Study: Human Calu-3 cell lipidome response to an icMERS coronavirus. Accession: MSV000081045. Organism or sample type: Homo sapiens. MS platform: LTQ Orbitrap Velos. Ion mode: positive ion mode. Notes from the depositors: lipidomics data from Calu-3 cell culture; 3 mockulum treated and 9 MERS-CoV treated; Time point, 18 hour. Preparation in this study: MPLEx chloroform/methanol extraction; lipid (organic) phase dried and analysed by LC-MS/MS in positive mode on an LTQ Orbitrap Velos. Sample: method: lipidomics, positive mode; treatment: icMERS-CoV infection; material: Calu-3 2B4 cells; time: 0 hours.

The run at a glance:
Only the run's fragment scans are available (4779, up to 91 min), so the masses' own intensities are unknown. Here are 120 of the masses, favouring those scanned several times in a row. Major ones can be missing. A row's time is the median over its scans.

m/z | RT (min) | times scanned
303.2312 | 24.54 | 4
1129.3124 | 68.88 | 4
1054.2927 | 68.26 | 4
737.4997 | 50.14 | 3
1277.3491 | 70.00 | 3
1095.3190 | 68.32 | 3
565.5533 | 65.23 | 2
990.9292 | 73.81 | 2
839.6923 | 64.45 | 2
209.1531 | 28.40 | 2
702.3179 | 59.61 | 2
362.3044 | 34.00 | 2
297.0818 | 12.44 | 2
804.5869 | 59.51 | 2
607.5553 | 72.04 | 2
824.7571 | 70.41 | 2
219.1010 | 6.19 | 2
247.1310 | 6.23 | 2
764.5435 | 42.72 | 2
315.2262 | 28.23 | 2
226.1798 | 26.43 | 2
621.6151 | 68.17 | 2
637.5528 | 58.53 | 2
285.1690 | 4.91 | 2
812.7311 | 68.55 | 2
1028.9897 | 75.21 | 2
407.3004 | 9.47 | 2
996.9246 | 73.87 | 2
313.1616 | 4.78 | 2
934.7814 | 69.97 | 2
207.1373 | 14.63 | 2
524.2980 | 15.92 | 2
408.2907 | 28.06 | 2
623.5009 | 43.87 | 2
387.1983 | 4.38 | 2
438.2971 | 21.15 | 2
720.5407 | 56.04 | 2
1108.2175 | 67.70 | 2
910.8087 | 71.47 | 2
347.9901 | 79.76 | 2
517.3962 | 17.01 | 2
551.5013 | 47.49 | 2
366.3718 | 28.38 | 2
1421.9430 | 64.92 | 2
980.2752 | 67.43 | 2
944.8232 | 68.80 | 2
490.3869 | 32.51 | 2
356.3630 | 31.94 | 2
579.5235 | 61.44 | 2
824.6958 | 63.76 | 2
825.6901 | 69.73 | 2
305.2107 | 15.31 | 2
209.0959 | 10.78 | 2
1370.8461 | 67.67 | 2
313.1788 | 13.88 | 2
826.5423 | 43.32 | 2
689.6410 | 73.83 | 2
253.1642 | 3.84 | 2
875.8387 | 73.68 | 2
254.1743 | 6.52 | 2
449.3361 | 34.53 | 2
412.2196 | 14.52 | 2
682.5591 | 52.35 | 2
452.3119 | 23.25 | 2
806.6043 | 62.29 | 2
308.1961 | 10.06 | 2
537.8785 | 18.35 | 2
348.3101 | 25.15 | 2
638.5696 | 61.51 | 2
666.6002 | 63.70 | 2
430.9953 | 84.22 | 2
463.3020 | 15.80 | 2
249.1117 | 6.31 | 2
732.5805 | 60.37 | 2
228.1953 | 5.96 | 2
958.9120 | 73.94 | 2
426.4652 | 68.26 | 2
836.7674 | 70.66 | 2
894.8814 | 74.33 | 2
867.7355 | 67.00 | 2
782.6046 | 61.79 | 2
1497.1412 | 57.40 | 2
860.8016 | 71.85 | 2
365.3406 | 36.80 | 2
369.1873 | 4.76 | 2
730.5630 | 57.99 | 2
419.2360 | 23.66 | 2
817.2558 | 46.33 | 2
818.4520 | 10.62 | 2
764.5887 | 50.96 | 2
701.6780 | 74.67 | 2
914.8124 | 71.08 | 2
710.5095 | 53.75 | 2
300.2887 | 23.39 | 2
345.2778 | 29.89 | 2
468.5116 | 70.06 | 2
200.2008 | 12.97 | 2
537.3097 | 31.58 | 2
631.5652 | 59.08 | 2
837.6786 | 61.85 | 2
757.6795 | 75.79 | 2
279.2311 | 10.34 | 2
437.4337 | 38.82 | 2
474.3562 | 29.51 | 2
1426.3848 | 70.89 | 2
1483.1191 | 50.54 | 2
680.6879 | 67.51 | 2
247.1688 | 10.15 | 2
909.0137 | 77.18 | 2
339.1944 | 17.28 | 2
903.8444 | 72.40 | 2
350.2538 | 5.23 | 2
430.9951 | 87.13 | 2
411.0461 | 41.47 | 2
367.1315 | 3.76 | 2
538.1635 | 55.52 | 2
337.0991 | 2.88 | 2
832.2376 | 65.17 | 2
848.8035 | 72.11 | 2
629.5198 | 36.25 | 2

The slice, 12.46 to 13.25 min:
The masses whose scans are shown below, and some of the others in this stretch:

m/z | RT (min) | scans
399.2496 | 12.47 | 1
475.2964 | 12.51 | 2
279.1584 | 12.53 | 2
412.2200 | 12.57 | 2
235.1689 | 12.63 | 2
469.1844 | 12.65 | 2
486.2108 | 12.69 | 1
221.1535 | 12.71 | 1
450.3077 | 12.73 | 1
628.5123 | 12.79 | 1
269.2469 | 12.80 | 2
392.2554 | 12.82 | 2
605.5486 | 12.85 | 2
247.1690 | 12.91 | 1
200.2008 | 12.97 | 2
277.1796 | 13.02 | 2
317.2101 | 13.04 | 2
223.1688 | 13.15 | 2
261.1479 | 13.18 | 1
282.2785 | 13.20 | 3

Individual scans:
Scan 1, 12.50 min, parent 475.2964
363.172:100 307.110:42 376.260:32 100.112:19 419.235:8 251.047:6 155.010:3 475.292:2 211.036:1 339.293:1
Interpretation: Best ion formula, uncertain: C28H44O4P+. The call may need more than this one scan. Estimated probability 0.66.
Peaks: 475.292: C28H44O4P+ (precursor); 419.235: C24H36O4P+ (C4H8 lost); 363.172: C20H28O4P+; 307.110: C16H20O4P+; 251.047: C12H12O4P+
Candidates for C28H43O4P [M+H]+, with the chance of each: bis(2,4-ditert-butylphenyl) hydrogen phosphate, CC(C)(C)c1ccc(OP(=O)(O)Oc2ccc(C(C)(C)C)cc2C(C)(C)C)c(C(C)(C)C)c1: 0.22; bis(3,5-ditert-butyl-4-hydroxyphenyl)phosphinic acid, CC(C)(C)c1cc(P(=O)(O)c2cc(C(C)(C)C)c(O)c(C(C)(C)C)c2)cc(C(C)(C)C)c1O: 0.04; CC(C)(C)c1cc(-c2cc(C(C)(C)C)cc(C(C)(C)C)c2OP(O)O)c(O)c(C(C)(C)C)c1: 0.03; bis(3,5-ditert-butylphenyl) hydrogen phosphate, CC(C)(C)c1cc(OP(=O)(O)Oc2cc(C(C)(C)C)cc(C(C)(C)C)c2)cc(C(C)(C)C)c1: 0.03; something else: 0.68

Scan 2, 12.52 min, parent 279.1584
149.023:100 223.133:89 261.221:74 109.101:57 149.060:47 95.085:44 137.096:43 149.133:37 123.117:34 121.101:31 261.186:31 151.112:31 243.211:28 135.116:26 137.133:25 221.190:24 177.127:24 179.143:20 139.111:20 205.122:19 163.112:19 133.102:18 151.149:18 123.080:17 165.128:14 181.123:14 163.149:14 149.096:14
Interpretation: Ion C16H23O4+, likely [M+H]+ of C16H22O4; structure open. Estimated probability 0.96. Likely class: Benzene and substituted derivatives.
Peaks: 223.133: C13H19O3+ (C3H4O lost); 205.122: C13H17O2+ (C3H6O2 lost); 181.123: C11H17O2+ (C5H6O2 lost); 179.143: C12H19O+; 177.127: C12H17O+; 165.128: C11H17O+; 163.149: C12H19+; 163.112: C11H15O+; 151.149: C11H19+; 151.112: C10H15O+; 149.133: C11H17+; 149.096: C10H13O+; 149.060: C9H9O2+; 149.023: C8H5O3+; 139.111: C9H15O+; 137.133: C10H17+; 137.096: C9H13O+; 135.116: C10H15+; 133.102: C10H13+; 123.117: C9H15+; 123.080: C8H11O+; 121.101: C9H13+; 109.101: C8H13+; 95.085: C7H11+
Candidates for C16H22O4 [M+H]+, with the chance of each: Dibutyl phthalate, CCCCOC(=O)c1ccccc1C(=O)OCCCC: 0.19; Diisobutyl phthalate, CC(C)COC(=O)c1ccccc1C(=O)OCC(C)C: 0.12; something else: 0.69

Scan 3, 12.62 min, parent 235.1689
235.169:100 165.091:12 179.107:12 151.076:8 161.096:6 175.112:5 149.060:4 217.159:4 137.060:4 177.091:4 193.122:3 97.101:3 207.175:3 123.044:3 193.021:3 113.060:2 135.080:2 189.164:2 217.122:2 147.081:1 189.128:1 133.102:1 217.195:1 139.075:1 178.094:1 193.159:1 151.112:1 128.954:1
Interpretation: Composition C15H23O2+; not identified further. Estimated probability 1.00.
Peaks: 235.169: C15H23O2+ (precursor); 217.159: C15H21O+ (H2O lost); 207.175: C14H23O+ (CO lost); 193.159: C13H21O+ (C2H2O lost); 193.122: C12H17O2+ (C3H6 lost); 189.164: C14H21+ (CH2O2 lost); 189.128: C13H17O+ (C2H6O lost); 179.107: C11H15O2+ (C4H8 lost); 177.091: C11H13O2+ (C4H10 lost); 175.112: C12H15O+ (C3H8O lost); 165.091: C10H13O2+ (C5H10 lost); 161.096: C11H13O+ (C4H10O lost); 151.112: C10H15O+ (C5H8O lost); 151.076: C9H11O2+ (C6H12 lost); 149.060: C9H9O2+ (C6H14 lost); 147.081: C10H11O+ (C5H12O lost); 139.075: C8H11O2+ (C7H12 lost); 137.060: C8H9O2+ (C7H14 lost); 135.080: C9H11O+; 133.102: C10H13+; 123.044: C7H7O2+; 113.060: C6H9O2+; 97.101: C7H13+

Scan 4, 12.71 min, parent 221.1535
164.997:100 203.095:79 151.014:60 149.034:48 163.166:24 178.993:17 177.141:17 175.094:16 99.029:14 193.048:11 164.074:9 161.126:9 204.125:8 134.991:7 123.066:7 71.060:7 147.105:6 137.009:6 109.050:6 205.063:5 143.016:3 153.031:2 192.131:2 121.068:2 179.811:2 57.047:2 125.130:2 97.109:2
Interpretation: Best ion formula, uncertain: C14H21O2+. A better scan would help confirm this. Some main peaks are unassigned, so the spectrum may be mixed.

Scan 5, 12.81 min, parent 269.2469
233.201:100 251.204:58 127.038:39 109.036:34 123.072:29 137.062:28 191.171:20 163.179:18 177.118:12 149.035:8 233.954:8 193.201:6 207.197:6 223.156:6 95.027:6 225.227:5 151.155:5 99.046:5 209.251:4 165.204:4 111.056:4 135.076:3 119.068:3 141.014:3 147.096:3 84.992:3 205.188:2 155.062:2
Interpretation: Composition C17H33O2+; not identified further. A better scan would help confirm this. Some main peaks are unassigned, so the spectrum may be mixed.

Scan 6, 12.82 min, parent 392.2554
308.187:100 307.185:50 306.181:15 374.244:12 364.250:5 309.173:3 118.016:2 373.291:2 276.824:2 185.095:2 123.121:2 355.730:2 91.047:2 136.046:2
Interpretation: Ion C21H34N3O4+, likely [M+H]+ of C21H33N3O4; structure open. A better scan would help confirm this. Estimated probability 0.72.
Peaks: 374.244: C21H32N3O3+ (H2O lost); 308.187: C17H26NO4+ (C4H8N2 lost); 306.181: C16H24N3O3+ (C5H10O lost)

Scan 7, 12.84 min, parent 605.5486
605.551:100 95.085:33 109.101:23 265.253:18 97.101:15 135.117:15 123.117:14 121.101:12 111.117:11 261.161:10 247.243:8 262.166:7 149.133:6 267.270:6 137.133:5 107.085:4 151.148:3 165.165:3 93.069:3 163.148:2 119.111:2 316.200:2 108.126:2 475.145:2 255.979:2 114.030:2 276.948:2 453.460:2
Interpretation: Ion C39H73O4+, likely [M+H-H2O]+ of C39H74O5; structure open. Estimated probability 0.92. Likely class: Glycerolipids.
Peaks: 605.551: C39H73O4+ (precursor); 265.253: C18H33O+; 247.243: C18H31+; 165.165: C12H21+; 163.148: C12H19+; 151.148: C11H19+; 149.133: C11H17+; 137.133: C10H17+; 135.117: C10H15+; 123.117: C9H15+; 121.101: C9H13+; 111.117: C8H15+; 109.101: C8H13+; 107.085: C8H11+; 97.101: C7H13+; 95.085: C7H11+; 93.069: C7H9+

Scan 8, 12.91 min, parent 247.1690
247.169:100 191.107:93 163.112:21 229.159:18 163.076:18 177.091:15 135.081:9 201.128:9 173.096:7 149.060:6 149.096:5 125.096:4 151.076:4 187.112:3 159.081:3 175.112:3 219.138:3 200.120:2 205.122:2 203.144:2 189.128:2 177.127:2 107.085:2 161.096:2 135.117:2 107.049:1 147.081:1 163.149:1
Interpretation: Ion C16H23O2+, likely [M+H]+ of C16H22O2; structure open. Estimated probability 0.76.
Peaks: 247.169: C16H23O2+ (precursor); 229.159: C16H21O+ (H2O lost); 201.128: C14H17O+ (C2H6O lost); 191.107: C12H15O2+ (C4H8 lost); 177.091: C11H13O2+ (C5H10 lost); 173.096: C12H13O+ (C4H10O lost); 163.112: C11H15O+ (C5H8O lost); 163.076: C10H11O2+ (C6H12 lost); 149.096: C10H13O+ (C6H10O lost); 149.060: C9H9O2+ (C7H14 lost); 135.081: C9H11O+; 125.096: C8H13O+

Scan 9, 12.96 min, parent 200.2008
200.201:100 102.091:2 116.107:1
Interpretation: Ion C12H26NO+, likely [M+H]+ of C12H25NO; structure open. Estimated probability 0.97.
Peaks: 200.201: C12H26NO+ (precursor); 116.107: C6H14NO+ (C6H12 lost); 102.091: C5H12NO+ (C7H14 lost)
Candidates for C12H25NO [M+H]+, with the chance of each: Dodecanamide, CCCCCCCCCCCC(N)=O: 0.22; N,N-Dimethyldecanamide, CCCCCCCCCC(=O)N(C)C: 0.08; something else: 0.70

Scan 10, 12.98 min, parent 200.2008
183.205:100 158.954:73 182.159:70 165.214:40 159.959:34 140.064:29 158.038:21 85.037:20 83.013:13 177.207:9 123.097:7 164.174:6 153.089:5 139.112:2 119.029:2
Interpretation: Best ion formula, uncertain: C12H26NO+. A better scan would help confirm this. Some main peaks are unassigned, so the spectrum may be mixed.

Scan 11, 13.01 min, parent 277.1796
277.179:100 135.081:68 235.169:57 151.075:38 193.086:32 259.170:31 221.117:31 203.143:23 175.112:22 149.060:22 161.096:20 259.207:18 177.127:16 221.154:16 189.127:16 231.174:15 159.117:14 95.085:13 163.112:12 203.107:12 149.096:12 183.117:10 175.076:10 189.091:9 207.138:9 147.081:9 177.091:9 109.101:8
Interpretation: Composition C17H25O3+; not identified further. Estimated probability 0.99.
Peaks: 277.179: C17H25O3+ (precursor); 259.170: C17H23O2+ (H2O lost); 235.169: C15H23O2+ (C2H2O lost); 231.174: C16H23O+ (CH2O2 lost); 221.154: C14H21O2+ (C3H4O lost); 221.117: C13H17O3+ (C4H8 lost); 207.138: C13H19O2+ (C4H6O lost); 203.143: C14H19O+ (C3H6O2 lost); 203.107: C13H15O2+ (C4H10O lost); 193.086: C11H13O3+ (C6H12 lost); 189.127: C13H17O+ (C4H8O2 lost); 189.091: C12H13O2+ (C5H12O lost); 183.117: C14H15+; 177.127: C12H17O+; 177.091: C11H13O2+; 175.112: C12H15O+; 175.076: C11H11O2+; 163.112: C11H15O+; 161.096: C11H13O+; 159.117: C12H15+; 151.075: C9H11O2+; 149.096: C10H13O+; 149.060: C9H9O2+; 147.081: C10H11O+; 135.081: C9H11O+; 109.101: C8H13+; 95.085: C7H11+

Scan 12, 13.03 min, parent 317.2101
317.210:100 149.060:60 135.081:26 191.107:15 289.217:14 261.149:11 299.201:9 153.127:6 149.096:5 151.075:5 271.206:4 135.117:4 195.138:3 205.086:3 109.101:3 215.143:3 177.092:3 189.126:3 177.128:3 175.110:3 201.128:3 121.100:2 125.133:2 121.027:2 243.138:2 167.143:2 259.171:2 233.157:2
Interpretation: Composition C20H29O3+; not identified further. Estimated probability 0.99.
Peaks: 317.210: C20H29O3+ (precursor); 299.201: C20H27O2+ (H2O lost); 289.217: C19H29O2+ (CO lost); 271.206: C19H27O+ (CH2O2 lost); 261.149: C16H21O3+ (C4H8 lost); 215.143: C15H19O+; 205.086: C12H13O3+; 195.138: C12H19O2+; 191.107: C12H15O2+; 177.128: C12H17O+; 153.127: C10H17O+; 151.075: C9H11O2+; 149.096: C10H13O+; 149.060: C9H9O2+; 135.117: C10H15+; 135.081: C9H11O+; 121.100: C9H13+; 109.101: C8H13+

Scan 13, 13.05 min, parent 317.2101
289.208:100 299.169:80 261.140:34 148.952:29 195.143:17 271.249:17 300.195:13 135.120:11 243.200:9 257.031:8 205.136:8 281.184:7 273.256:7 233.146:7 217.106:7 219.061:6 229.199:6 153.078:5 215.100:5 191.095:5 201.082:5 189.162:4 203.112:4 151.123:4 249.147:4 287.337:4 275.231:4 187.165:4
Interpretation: Composition C20H29O3+; not identified further. A better scan would help confirm this. Some main peaks are unassigned, so the spectrum may be mixed.

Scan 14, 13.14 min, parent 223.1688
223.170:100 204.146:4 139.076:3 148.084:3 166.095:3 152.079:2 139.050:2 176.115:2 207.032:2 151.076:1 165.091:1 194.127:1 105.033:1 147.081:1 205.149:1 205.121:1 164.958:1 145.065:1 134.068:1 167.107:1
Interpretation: Losses from the precursor: C4H8 to 167.107.

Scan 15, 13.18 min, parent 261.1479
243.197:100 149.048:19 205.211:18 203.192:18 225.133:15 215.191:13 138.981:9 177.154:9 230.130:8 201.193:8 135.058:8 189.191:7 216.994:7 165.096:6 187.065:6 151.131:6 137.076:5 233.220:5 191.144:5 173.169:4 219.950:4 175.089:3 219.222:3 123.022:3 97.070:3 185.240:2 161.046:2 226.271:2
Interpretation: Best ion formula, uncertain: C16H21O3+. A better scan would help confirm this. Some main peaks are unassigned, so the spectrum may be mixed.

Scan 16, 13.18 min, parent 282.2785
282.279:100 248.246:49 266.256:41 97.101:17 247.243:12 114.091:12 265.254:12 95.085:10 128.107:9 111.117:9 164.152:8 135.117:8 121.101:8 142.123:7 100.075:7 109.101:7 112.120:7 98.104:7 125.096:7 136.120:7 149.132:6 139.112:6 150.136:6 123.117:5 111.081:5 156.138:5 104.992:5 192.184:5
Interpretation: Composition C18H36NO+; not identified further. Estimated probability 0.91.
Peaks: 282.279: C18H36NO+ (precursor); 247.243: C18H31+ (H2O + NH3 lost); 156.138: C9H18NO+; 149.132: C11H17+; 142.123: C8H16NO+; 139.112: C9H15O+; 135.117: C10H15+; 128.107: C7H14NO+; 125.096: C8H13O+; 123.117: C9H15+; 121.101: C9H13+; 114.091: C6H12NO+; 111.117: C8H15+; 111.081: C7H11O+; 109.101: C8H13+; 100.075: C5H10NO+; 97.101: C7H13+; 95.085: C7H11+

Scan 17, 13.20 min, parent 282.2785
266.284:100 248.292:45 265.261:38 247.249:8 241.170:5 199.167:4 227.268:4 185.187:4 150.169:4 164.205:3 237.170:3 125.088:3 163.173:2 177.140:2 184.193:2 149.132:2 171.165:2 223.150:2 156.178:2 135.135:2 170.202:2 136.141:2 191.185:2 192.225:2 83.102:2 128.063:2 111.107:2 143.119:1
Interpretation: Best ion formula, uncertain: C18H36NO+.

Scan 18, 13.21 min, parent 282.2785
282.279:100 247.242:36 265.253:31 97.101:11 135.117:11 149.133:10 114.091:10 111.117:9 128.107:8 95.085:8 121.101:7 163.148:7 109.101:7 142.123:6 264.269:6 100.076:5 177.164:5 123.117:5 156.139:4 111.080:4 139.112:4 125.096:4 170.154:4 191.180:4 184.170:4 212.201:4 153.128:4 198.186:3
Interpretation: A weak lead: FA 18:1 amide, C18H35NO, [M+H]+. Estimated probability 0.61.
Peaks: 282.279: C18H36NO+ (precursor); 265.253: C18H33O+ (NH3 lost); 264.269: C18H34N+ (H2O lost); 247.242: C18H31+ (H2O + NH3 lost); 212.201: C13H26NO+ (C5H10 lost); 198.186: C12H24NO+ (C6H12 lost); 184.170: C11H22NO+ (C7H14 lost); 170.154: C10H20NO+; 156.139: C9H18NO+; 153.128: C10H17O+; 149.133: C11H17+; 142.123: C8H16NO+; 139.112: C9H15O+; 135.117: C10H15+; 128.107: C7H14NO+; 125.096: C8H13O+; 123.117: C9H15+; 121.101: C9H13+; 114.091: C6H12NO+; 111.117: C8H15+; 111.080: C7H11O+; 109.101: C8H13+; 100.076: C5H10NO+; 97.101: C7H13+; 95.085: C7H11+

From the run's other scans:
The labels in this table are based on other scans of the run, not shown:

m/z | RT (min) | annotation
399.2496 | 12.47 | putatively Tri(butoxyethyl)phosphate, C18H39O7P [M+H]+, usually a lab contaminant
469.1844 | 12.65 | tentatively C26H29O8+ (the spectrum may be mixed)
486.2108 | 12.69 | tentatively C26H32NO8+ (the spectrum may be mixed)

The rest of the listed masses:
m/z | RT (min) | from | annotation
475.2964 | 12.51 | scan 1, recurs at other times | tentatively C28H44O4P+ (perhaps background, or a peak's tail)
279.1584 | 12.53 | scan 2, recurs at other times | probably C16H22O4 [M+H]+ (perhaps background, or a peak's tail)
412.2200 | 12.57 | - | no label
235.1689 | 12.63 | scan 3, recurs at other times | C15H23O2+ (perhaps background, or a peak's tail)
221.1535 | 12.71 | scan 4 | tentatively C14H21O2+ (the spectrum may be mixed)
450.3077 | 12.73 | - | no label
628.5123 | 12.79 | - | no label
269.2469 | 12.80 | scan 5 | probably C17H33O2+ (the spectrum may be mixed)
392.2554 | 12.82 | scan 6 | probably C21H33N3O4 [M+H]+
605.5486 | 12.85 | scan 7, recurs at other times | probably C39H74O5 [M+H-H2O]+ (perhaps background, or a peak's tail)
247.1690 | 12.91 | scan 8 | probably C16H22O2 [M+H]+
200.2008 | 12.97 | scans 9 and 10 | probably C12H25NO [M+H]+
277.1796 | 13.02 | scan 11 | C17H25O3+
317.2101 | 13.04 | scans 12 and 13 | C20H29O3+
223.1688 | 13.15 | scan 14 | no label
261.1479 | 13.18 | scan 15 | tentatively C16H21O3+ (the spectrum may be mixed)
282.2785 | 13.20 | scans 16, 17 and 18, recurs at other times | tentatively FA 18:1 amide, C18H35NO [M+H]+, usually a lab contaminant (perhaps background, or a peak's tail)